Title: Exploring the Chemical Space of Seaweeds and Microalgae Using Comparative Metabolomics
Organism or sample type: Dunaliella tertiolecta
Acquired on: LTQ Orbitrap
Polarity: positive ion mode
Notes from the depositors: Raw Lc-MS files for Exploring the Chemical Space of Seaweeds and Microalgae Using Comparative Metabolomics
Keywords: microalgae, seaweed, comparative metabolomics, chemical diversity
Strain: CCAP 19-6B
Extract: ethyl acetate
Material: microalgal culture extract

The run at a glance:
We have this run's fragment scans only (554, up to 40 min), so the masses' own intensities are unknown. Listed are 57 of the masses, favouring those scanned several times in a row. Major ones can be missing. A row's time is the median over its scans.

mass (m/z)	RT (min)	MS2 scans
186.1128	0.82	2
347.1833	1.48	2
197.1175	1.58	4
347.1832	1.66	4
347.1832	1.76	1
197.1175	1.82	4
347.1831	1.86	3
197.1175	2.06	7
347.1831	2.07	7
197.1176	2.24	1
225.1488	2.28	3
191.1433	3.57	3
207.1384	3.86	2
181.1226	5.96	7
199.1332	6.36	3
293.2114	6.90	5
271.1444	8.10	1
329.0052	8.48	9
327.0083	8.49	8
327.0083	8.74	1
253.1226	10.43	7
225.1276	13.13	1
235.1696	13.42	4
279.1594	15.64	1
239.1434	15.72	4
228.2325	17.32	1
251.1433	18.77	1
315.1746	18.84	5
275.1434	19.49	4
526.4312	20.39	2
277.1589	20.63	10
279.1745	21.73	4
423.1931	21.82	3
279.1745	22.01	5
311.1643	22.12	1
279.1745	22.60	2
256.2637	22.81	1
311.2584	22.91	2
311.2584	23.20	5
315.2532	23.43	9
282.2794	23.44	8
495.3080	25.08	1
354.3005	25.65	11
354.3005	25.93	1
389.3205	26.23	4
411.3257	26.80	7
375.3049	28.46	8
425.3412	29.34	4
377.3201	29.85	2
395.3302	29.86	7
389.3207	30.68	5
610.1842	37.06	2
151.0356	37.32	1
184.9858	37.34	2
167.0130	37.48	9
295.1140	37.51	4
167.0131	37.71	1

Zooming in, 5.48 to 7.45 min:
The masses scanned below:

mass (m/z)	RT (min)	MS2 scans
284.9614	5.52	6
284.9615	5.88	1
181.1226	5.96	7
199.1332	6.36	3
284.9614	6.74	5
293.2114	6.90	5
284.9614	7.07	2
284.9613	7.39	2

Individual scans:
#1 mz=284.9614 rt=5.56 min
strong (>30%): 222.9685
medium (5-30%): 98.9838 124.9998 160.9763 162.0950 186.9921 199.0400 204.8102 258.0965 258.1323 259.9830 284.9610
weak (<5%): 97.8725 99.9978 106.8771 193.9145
[M+H]+ of C6H12Cl3O4P, probably Tris(2-chloroethyl) phosphate, O=P(OCCCl)(OCCCl)OCCCl. Estimated probability 0.83.
Candidates for C6H12Cl3O4P [M+H]+, with the chance of each: Tris(2-chloroethyl) phosphate, O=P(OCCCl)(OCCCl)OCCCl (0.83); other (0.17)

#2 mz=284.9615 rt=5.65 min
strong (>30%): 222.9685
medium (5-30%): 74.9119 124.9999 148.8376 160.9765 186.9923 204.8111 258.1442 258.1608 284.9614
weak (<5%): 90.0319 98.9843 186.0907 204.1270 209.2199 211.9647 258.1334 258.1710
[M+H]+ of C6H12Cl3O4P, probably Tris(2-chloroethyl) phosphate, O=P(OCCCl)(OCCCl)OCCCl. A better scan would help confirm this. Estimated probability 0.84.
Candidates for C6H12Cl3O4P [M+H]+, with the chance of each: Tris(2-chloroethyl) phosphate, O=P(OCCCl)(OCCCl)OCCCl (0.84); other (0.16)

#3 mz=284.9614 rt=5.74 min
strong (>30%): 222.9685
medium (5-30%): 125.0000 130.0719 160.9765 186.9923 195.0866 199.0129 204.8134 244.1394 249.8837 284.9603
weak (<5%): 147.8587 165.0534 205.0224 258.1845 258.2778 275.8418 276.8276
[M+H]+ of C6H12Cl3O4P, probably Tris(2-chloroethyl) phosphate, O=P(OCCCl)(OCCCl)OCCCl. Estimated probability 0.89. Likely class: Organic phosphoric acids and derivatives. A better scan would help confirm this.
Candidates for C6H12Cl3O4P [M+H]+, with the chance of each: Tris(2-chloroethyl) phosphate, O=P(OCCCl)(OCCCl)OCCCl (0.89); other (0.11)

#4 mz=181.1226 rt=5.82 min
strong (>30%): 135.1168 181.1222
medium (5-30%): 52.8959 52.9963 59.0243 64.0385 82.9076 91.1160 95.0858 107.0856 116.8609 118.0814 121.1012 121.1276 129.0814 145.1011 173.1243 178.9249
[M+H]+ of C11H16O2, probably Dihydroactinidiolide, CC1(C)CCCC2(C)OC(=O)C=C12. A better scan would help confirm this. Estimated probability 0.77.
Annotated peaks: 95.0858 C7H11+ loss of C4H6O2; 107.0856 C8H11+ loss of C3H6O2; 121.1012 C9H13+ loss of C2H4O2; 135.1168 C10H15+ loss of CH2O2; 145.1011 C11H13+ loss of 2 H2O; 181.1222 precursor
Candidates for C11H16O2 [M+H]+, with the chance of each: Dihydroactinidiolide, CC1(C)CCCC2(C)OC(=O)C=C12 (0.77); other (0.23)

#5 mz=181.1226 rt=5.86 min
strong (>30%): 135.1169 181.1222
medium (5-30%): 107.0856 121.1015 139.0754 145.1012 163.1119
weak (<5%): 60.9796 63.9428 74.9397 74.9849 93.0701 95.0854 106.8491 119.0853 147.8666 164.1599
[M+H]+ of C11H16O2; best candidate, uncertain: Dihydroactinidiolide, CC1(C)CCCC2(C)OC(=O)C=C12. Estimated probability 0.51.
Annotated peaks: 93.0701 C7H9+ loss of C4H8O2; 95.0854 C7H11+ loss of C4H6O2; 107.0856 C8H11+ loss of C3H6O2; 119.0853 C9H11+ loss of C2H6O2; 121.1015 C9H13+ loss of C2H4O2; 135.1169 C10H15+ loss of CH2O2; 139.0754 C8H11O2+ loss of C3H6; 145.1012 C11H13+ loss of 2 H2O; 163.1119 C11H15O+ loss of H2O; 181.1222 precursor
Candidates for C11H16O2 [M+H]+, with the chance of each: Dihydroactinidiolide, CC1(C)CCCC2(C)OC(=O)C=C12 (0.51); 3,4-dimethyl-1-oxaspiro[4.5]dec-3-en-2-one, CC1=C(C)C2(CCCCC2)OC1=O (0.12); 3,6,6-trimethyl-4,5,7,7a-tetrahydro-1-benzofuran-2-one, CC1=C2CCC(C)(C)CC2OC1=O (0.09); other (0.28)

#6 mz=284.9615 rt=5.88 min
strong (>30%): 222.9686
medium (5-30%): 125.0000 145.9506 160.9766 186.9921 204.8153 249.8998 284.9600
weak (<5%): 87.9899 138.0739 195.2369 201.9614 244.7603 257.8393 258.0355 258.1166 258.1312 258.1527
[M+H]+ of C6H12Cl3O4P, probably Tris(2-chloroethyl) phosphate, O=P(OCCCl)(OCCCl)OCCCl. A better scan would help confirm this. Estimated probability 0.89.
Candidates for C6H12Cl3O4P [M+H]+, with the chance of each: Tris(2-chloroethyl) phosphate, O=P(OCCCl)(OCCCl)OCCCl (0.89); other (0.11)

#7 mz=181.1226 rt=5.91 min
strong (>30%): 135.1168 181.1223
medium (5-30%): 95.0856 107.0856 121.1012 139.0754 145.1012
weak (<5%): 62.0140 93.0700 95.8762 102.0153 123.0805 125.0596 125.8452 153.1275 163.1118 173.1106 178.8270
[M+H]+ of C11H16O2, probably Dihydroactinidiolide, CC1(C)CCCC2(C)OC(=O)C=C12. Estimated probability 0.81.
Annotated peaks: 93.0700 C7H9+ loss of C4H8O2; 95.0856 C7H11+ loss of C4H6O2; 107.0856 C8H11+ loss of C3H6O2; 121.1012 C9H13+ loss of C2H4O2; 123.0805 C8H11O+ loss of C3H6O; 135.1168 C10H15+ loss of CH2O2; 139.0754 C8H11O2+ loss of C3H6; 145.1012 C11H13+ loss of 2 H2O; 153.1275 C10H17O+ loss of CO; 163.1118 C11H15O+ loss of H2O; 181.1223 precursor
Candidates for C11H16O2 [M+H]+, with the chance of each: Dihydroactinidiolide, CC1(C)CCCC2(C)OC(=O)C=C12 (0.81); other (0.19)

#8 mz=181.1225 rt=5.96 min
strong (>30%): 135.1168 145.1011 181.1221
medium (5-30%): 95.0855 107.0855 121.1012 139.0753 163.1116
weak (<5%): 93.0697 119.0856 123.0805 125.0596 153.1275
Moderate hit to Dihydroactinidiolide, CC1(C)CCCC2(C)OC(=O)C=C12; C11H16O2 as [M+H]+. The formula is firmer than the structure.
Annotated peaks: 93.0697 C7H9+ loss of C4H8O2; 95.0855 C7H11+ loss of C4H6O2; 107.0855 C8H11+ loss of C3H6O2; 119.0856 C9H11+ loss of C2H6O2; 121.1012 C9H13+ loss of C2H4O2; 123.0805 C8H11O+ loss of C3H6O; 125.0596 C7H9O2+ loss of C4H8; 135.1168 C10H15+ loss of CH2O2; 139.0753 C8H11O2+ loss of C3H6; 145.1011 C11H13+ loss of 2 H2O; 153.1275 C10H17O+ loss of CO; 163.1116 C11H15O+ loss of H2O; 181.1221 precursor

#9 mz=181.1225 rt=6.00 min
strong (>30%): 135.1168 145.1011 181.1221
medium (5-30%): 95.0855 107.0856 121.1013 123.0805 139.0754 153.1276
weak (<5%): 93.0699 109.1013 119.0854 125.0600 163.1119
Formula C11H16O2, ion [M+H]+. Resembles Dihydroactinidiolide (C1CCC2(C)OC(=O)C=C2C1(C)C) but not peak for peak; possibly an isomer.
Annotated peaks: 93.0699 C7H9+ loss of C4H8O2; 95.0855 C7H11+ loss of C4H6O2; 107.0856 C8H11+ loss of C3H6O2; 109.1013 C8H13+ loss of C3H4O2; 119.0854 C9H11+ loss of C2H6O2; 121.1013 C9H13+ loss of C2H4O2; 123.0805 C8H11O+ loss of C3H6O; 125.0600 C7H9O2+ loss of C4H8; 135.1168 C10H15+ loss of CH2O2; 139.0754 C8H11O2+ loss of C3H6; 145.1011 C11H13+ loss of 2 H2O; 153.1276 C10H17O+ loss of CO; 163.1119 C11H15O+ loss of H2O; 181.1221 precursor

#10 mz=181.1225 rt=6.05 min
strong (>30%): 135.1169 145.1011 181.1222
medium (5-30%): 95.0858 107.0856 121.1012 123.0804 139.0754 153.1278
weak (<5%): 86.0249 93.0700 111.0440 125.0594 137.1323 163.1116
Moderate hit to Dihydroactinidiolide, CC1(C)CCCC2(C)OC(=O)C=C12; C11H16O2 as [M+H]+. The formula is firmer than the structure.
Annotated peaks: 93.0700 C7H9+ loss of C4H8O2; 95.0858 C7H11+ loss of C4H6O2; 107.0856 C8H11+ loss of C3H6O2; 121.1012 C9H13+ loss of C2H4O2; 123.0804 C8H11O+ loss of C3H6O; 125.0594 C7H9O2+ loss of C4H8; 135.1169 C10H15+ loss of CH2O2; 137.1323 C10H17+ loss of CO2; 139.0754 C8H11O2+ loss of C3H6; 145.1011 C11H13+ loss of 2 H2O; 153.1278 C10H17O+ loss of CO; 163.1116 C11H15O+ loss of H2O; 181.1222 precursor

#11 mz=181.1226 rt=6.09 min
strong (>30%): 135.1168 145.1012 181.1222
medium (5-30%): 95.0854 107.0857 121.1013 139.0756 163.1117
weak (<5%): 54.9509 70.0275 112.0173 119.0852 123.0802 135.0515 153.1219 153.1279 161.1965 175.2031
[M+H]+ of C11H16O2, probably Dihydroactinidiolide, CC1(C)CCCC2(C)OC(=O)C=C12. Estimated probability 0.80. Likely class: Benzofurans.
Annotated peaks: 95.0854 C7H11+ loss of C4H6O2; 107.0857 C8H11+ loss of C3H6O2; 119.0852 C9H11+ loss of C2H6O2; 121.1013 C9H13+ loss of C2H4O2; 123.0802 C8H11O+ loss of C3H6O; 135.1168 C10H15+ loss of CH2O2; 139.0756 C8H11O2+ loss of C3H6; 145.1012 C11H13+ loss of 2 H2O; 153.1279 C10H17O+ loss of CO; 163.1117 C11H15O+ loss of H2O; 181.1222 precursor
Candidates for C11H16O2 [M+H]+, with the chance of each: Dihydroactinidiolide, CC1(C)CCCC2(C)OC(=O)C=C12 (0.80); other (0.20)

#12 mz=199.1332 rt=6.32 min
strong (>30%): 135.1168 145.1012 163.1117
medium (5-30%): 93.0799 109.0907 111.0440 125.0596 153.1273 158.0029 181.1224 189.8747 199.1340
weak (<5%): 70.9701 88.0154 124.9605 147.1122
The ion is C11H19O3+. Estimated probability 1.00.
Annotated peaks: 111.0440 C6H7O2+ loss of C5H12O; 125.0596 C7H9O2+ loss of C4H10O; 135.1168 C10H15+ loss of CH2O2 + H2O; 145.1012 C11H13+ loss of 3 H2O; 153.1273 C10H17O+ loss of CH2O2; 163.1117 C11H15O+ loss of 2 H2O; 181.1224 C11H17O2+ loss of H2O; 199.1340 precursor

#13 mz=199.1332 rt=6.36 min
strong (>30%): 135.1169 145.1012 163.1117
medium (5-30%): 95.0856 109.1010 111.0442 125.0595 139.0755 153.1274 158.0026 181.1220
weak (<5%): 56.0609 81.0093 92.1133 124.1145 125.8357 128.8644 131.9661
The ion is C11H19O3+. Estimated probability 1.00.
Annotated peaks: 95.0856 C7H11+; 109.1010 C8H13+ loss of C3H6O3; 111.0442 C6H7O2+ loss of C5H12O; 125.0595 C7H9O2+ loss of C4H10O; 135.1169 C10H15+ loss of CH2O2 + H2O; 139.0755 C8H11O2+ loss of C3H8O; 145.1012 C11H13+ loss of 3 H2O; 153.1274 C10H17O+ loss of CH2O2; 163.1117 C11H15O+ loss of 2 H2O; 181.1220 C11H17O2+ loss of H2O

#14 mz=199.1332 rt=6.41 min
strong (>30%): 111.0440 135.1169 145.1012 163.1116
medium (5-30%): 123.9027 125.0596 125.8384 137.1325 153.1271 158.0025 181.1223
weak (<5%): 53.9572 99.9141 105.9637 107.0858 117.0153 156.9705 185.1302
The ion is C11H19O3+. Estimated probability 1.00.
Annotated peaks: 107.0858 C8H11+ loss of C3H8O3; 111.0440 C6H7O2+ loss of C5H12O; 125.0596 C7H9O2+ loss of C4H10O; 135.1169 C10H15+ loss of CH2O2 + H2O; 137.1325 C10H17+ loss of CH2O3; 145.1012 C11H13+ loss of 3 H2O; 153.1271 C10H17O+ loss of CH2O2; 163.1116 C11H15O+ loss of 2 H2O; 181.1223 C11H17O2+ loss of H2O

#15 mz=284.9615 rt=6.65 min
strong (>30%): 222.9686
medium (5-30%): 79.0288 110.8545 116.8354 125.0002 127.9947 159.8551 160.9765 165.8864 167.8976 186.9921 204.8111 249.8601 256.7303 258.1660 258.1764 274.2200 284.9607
[M+H]+ of C6H12Cl3O4P; best candidate, uncertain: Tris(2-chloroethyl) phosphate, O=P(OCCCl)(OCCCl)OCCCl. A better scan would help confirm this. Estimated probability 0.57.
Candidates for C6H12Cl3O4P [M+H]+, with the chance of each: Tris(2-chloroethyl) phosphate, O=P(OCCCl)(OCCCl)OCCCl (0.57); other (0.43)

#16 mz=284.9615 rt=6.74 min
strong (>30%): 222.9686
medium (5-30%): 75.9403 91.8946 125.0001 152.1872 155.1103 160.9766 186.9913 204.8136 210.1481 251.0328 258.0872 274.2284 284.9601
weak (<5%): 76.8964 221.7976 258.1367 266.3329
[M+H]+ of C6H12Cl3O4P, probably Tris(2-chloroethyl) phosphate, O=P(OCCCl)(OCCCl)OCCCl. Estimated probability 0.89. Likely class: Organic phosphoric acids and derivatives. A better scan would help confirm this.
Annotated peaks: 186.9913 C4H9ClO4P+ loss of C2H4Cl2; 284.9601 precursor
Candidates for C6H12Cl3O4P [M+H]+, with the chance of each: Tris(2-chloroethyl) phosphate, O=P(OCCCl)(OCCCl)OCCCl (0.89); other (0.11)

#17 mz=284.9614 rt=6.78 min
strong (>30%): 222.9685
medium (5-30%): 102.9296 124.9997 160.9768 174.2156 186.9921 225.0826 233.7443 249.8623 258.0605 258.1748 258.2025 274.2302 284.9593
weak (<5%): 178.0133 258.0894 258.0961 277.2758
[M+H]+ of C6H12Cl3O4P, probably Tris(2-chloroethyl) phosphate, O=P(OCCCl)(OCCCl)OCCCl. A better scan would help confirm this. Estimated probability 0.84.
Candidates for C6H12Cl3O4P [M+H]+, with the chance of each: Tris(2-chloroethyl) phosphate, O=P(OCCCl)(OCCCl)OCCCl (0.84); other (0.16)

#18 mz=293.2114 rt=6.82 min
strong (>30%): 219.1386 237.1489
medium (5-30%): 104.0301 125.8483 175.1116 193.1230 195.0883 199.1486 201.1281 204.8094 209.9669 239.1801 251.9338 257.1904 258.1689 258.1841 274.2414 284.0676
C18H29O3+; most likely C18H28O3 as [M+H]+. No structure assigned. Estimated probability 0.80.
Annotated peaks: 175.1116 C12H15O+; 193.1230 C12H17O2+; 199.1486 C15H19+; 219.1386 C14H19O2+ loss of C4H10O; 237.1489 C14H21O3+ loss of C4H8; 239.1801 C18H23+ loss of 3 H2O; 257.1904 C18H25O+ loss of 2 H2O
Candidates for C18H28O3 [M+H]+, with the chance of each: CC(=O)CCC1C(C)=CC(=O)C2C(C)(C)CC(O)CC12C (0.31); CC1(C)CC(=O)C2=C(C1)OC1(C)CCC(C(C)(C)O)CC21 (0.07); other (0.62)

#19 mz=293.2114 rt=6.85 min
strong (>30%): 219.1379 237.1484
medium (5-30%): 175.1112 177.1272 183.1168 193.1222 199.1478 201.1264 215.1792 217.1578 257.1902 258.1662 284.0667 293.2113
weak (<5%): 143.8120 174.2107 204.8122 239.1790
C18H29O3+; most likely C18H28O3 as [M+H]+. No structure assigned. Estimated probability 0.80.
Annotated peaks: 175.1112 C12H15O+; 177.1272 C12H17O+; 193.1222 C12H17O2+; 199.1478 C15H19+; 215.1792 C16H23+ loss of C2H6O3; 217.1578 C15H21O+ loss of C3H8O2; 219.1379 C14H19O2+ loss of C4H10O; 237.1484 C14H21O3+ loss of C4H8; 239.1790 C18H23+ loss of 3 H2O; 257.1902 C18H25O+ loss of 2 H2O; 293.2113 precursor
Candidates for C18H28O3 [M+H]+, with the chance of each: CC(=O)CCC1C(C)=CC(=O)C2C(C)(C)CC(O)CC12C (0.31); CC1(C)CC(=O)C2=C(C1)OC1(C)CCC(C(C)(C)O)CC21 (0.07); other (0.62)

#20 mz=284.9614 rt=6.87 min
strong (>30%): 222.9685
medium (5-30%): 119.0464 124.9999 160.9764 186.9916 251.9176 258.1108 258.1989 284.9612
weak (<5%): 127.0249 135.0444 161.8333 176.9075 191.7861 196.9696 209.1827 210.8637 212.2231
[M+H]+ of C6H12Cl3O4P, probably Tris(2-chloroethyl) phosphate, O=P(OCCCl)(OCCCl)OCCCl. A better scan would help confirm this. Estimated probability 0.84.
Candidates for C6H12Cl3O4P [M+H]+, with the chance of each: Tris(2-chloroethyl) phosphate, O=P(OCCCl)(OCCCl)OCCCl (0.84); other (0.16)

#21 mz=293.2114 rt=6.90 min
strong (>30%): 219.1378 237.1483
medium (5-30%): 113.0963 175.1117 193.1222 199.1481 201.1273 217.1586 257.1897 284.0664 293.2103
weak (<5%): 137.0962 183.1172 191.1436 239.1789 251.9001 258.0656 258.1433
C18H29O3+; most likely C18H28O3 as [M+H]+. No structure assigned. Estimated probability 0.81.
Annotated peaks: 113.0963 C7H13O+; 175.1117 C12H15O+; 193.1222 C12H17O2+; 199.1481 C15H19+; 217.1586 C15H21O+ loss of C3H8O2; 219.1378 C14H19O2+ loss of C4H10O; 237.1483 C14H21O3+ loss of C4H8; 239.1789 C18H23+ loss of 3 H2O; 257.1897 C18H25O+ loss of 2 H2O; 293.2103 precursor
Candidates for C18H28O3 [M+H]+, with the chance of each: CC(=O)CCC1C(C)=CC(=O)C2C(C)(C)CC(O)CC12C (0.31); CC1(C)CC(=O)C2=C(C1)OC1(C)CCC(C(C)(C)O)CC21 (0.07); other (0.62)

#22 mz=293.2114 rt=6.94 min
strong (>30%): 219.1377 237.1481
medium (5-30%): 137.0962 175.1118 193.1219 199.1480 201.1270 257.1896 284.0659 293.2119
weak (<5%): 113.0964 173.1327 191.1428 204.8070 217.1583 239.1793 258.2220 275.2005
The ion is C18H29O3+. Estimated probability 0.99.
Annotated peaks: 113.0964 C7H13O+; 137.0962 C9H13O+; 175.1118 C12H15O+; 191.1428 C13H19O+; 193.1219 C12H17O2+; 199.1480 C15H19+; 217.1583 C15H21O+ loss of C3H8O2; 219.1377 C14H19O2+ loss of C4H10O; 237.1481 C14H21O3+ loss of C4H8; 239.1793 C18H23+ loss of 3 H2O; 257.1896 C18H25O+ loss of 2 H2O; 275.2005 C18H27O2+ loss of H2O; 293.2119 precursor

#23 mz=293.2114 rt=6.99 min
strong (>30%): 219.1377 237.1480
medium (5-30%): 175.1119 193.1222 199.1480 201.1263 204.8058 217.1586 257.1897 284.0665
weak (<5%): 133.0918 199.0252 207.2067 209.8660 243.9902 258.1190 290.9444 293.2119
C18H29O3+; most likely C18H28O3 as [M+H]+. No structure assigned. Estimated probability 0.81.
Annotated peaks: 175.1119 C12H15O+; 193.1222 C12H17O2+; 199.1480 C15H19+; 217.1586 C15H21O+ loss of C3H8O2; 219.1377 C14H19O2+ loss of C4H10O; 237.1480 C14H21O3+ loss of C4H8; 257.1897 C18H25O+ loss of 2 H2O; 293.2119 precursor
Candidates for C18H28O3 [M+H]+, with the chance of each: CC(=O)CCC1C(C)=CC(=O)C2C(C)(C)CC(O)CC12C (0.31); CC1(C)CC(=O)C2=C(C1)OC1(C)CCC(C(C)(C)O)CC21 (0.07); other (0.62)

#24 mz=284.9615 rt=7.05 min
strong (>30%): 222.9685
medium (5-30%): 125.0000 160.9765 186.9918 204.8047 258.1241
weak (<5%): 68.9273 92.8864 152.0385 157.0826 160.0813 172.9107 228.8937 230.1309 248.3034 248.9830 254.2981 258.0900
[M+H]+ of C6H12Cl3O4P, probably Tris(2-chloroethyl) phosphate, O=P(OCCCl)(OCCCl)OCCCl. A better scan would help confirm this. Estimated probability 0.87.
Candidates for C6H12Cl3O4P [M+H]+, with the chance of each: Tris(2-chloroethyl) phosphate, O=P(OCCCl)(OCCCl)OCCCl (0.87); other (0.13)

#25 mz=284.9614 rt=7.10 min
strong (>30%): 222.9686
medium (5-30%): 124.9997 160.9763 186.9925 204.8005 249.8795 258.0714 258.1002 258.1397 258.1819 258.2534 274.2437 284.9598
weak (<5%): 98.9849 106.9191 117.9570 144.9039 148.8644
[M+H]+ of C6H12Cl3O4P, probably Tris(2-chloroethyl) phosphate, O=P(OCCCl)(OCCCl)OCCCl. Estimated probability 0.87. Likely class: Organic phosphoric acids and derivatives. A better scan would help confirm this.
Candidates for C6H12Cl3O4P [M+H]+, with the chance of each: Tris(2-chloroethyl) phosphate, O=P(OCCCl)(OCCCl)OCCCl (0.87); other (0.13)

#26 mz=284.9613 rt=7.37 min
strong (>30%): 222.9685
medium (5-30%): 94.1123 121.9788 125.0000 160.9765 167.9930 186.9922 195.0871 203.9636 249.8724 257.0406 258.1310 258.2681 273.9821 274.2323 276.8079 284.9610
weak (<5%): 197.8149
[M+H]+ of C6H12Cl3O4P, probably Tris(2-chloroethyl) phosphate, O=P(OCCCl)(OCCCl)OCCCl. A better scan would help confirm this. Estimated probability 0.84.
Candidates for C6H12Cl3O4P [M+H]+, with the chance of each: Tris(2-chloroethyl) phosphate, O=P(OCCCl)(OCCCl)OCCCl (0.84); other (0.16)

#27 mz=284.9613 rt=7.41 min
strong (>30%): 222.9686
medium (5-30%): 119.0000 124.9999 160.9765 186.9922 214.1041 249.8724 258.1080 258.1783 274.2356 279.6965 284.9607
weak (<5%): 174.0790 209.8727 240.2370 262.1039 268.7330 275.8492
[M+H]+ of C6H12Cl3O4P, probably Tris(2-chloroethyl) phosphate, O=P(OCCCl)(OCCCl)OCCCl. A better scan would help confirm this. Estimated probability 0.84.
Candidates for C6H12Cl3O4P [M+H]+, with the chance of each: Tris(2-chloroethyl) phosphate, O=P(OCCCl)(OCCCl)OCCCl (0.84); other (0.16)

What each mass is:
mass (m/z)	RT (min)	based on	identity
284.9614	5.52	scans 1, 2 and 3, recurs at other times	likely Tris(2-chloroethyl) phosphate, C6H12Cl3O4P [M+H]+, usually a lab contaminant (perhaps background, or a peak's tail)
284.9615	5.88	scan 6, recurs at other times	likely Tris(2-chloroethyl) phosphate, C6H12Cl3O4P [M+H]+, usually a lab contaminant (perhaps background, or a peak's tail)
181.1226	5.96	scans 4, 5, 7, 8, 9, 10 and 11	likely Dihydroactinidiolide, C11H16O2 [M+H]+
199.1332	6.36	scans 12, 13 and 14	C11H19O3+
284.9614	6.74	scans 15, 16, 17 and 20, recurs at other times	likely Tris(2-chloroethyl) phosphate, C6H12Cl3O4P [M+H]+, usually a lab contaminant (perhaps background, or a peak's tail)
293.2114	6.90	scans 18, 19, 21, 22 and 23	probably C18H28O3 [M+H]+
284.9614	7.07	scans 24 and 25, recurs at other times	likely Tris(2-chloroethyl) phosphate, C6H12Cl3O4P [M+H]+, usually a lab contaminant (perhaps background, or a peak's tail)
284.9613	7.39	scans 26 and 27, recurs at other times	likely Tris(2-chloroethyl) phosphate, C6H12Cl3O4P [M+H]+, usually a lab contaminant (perhaps background, or a peak's tail)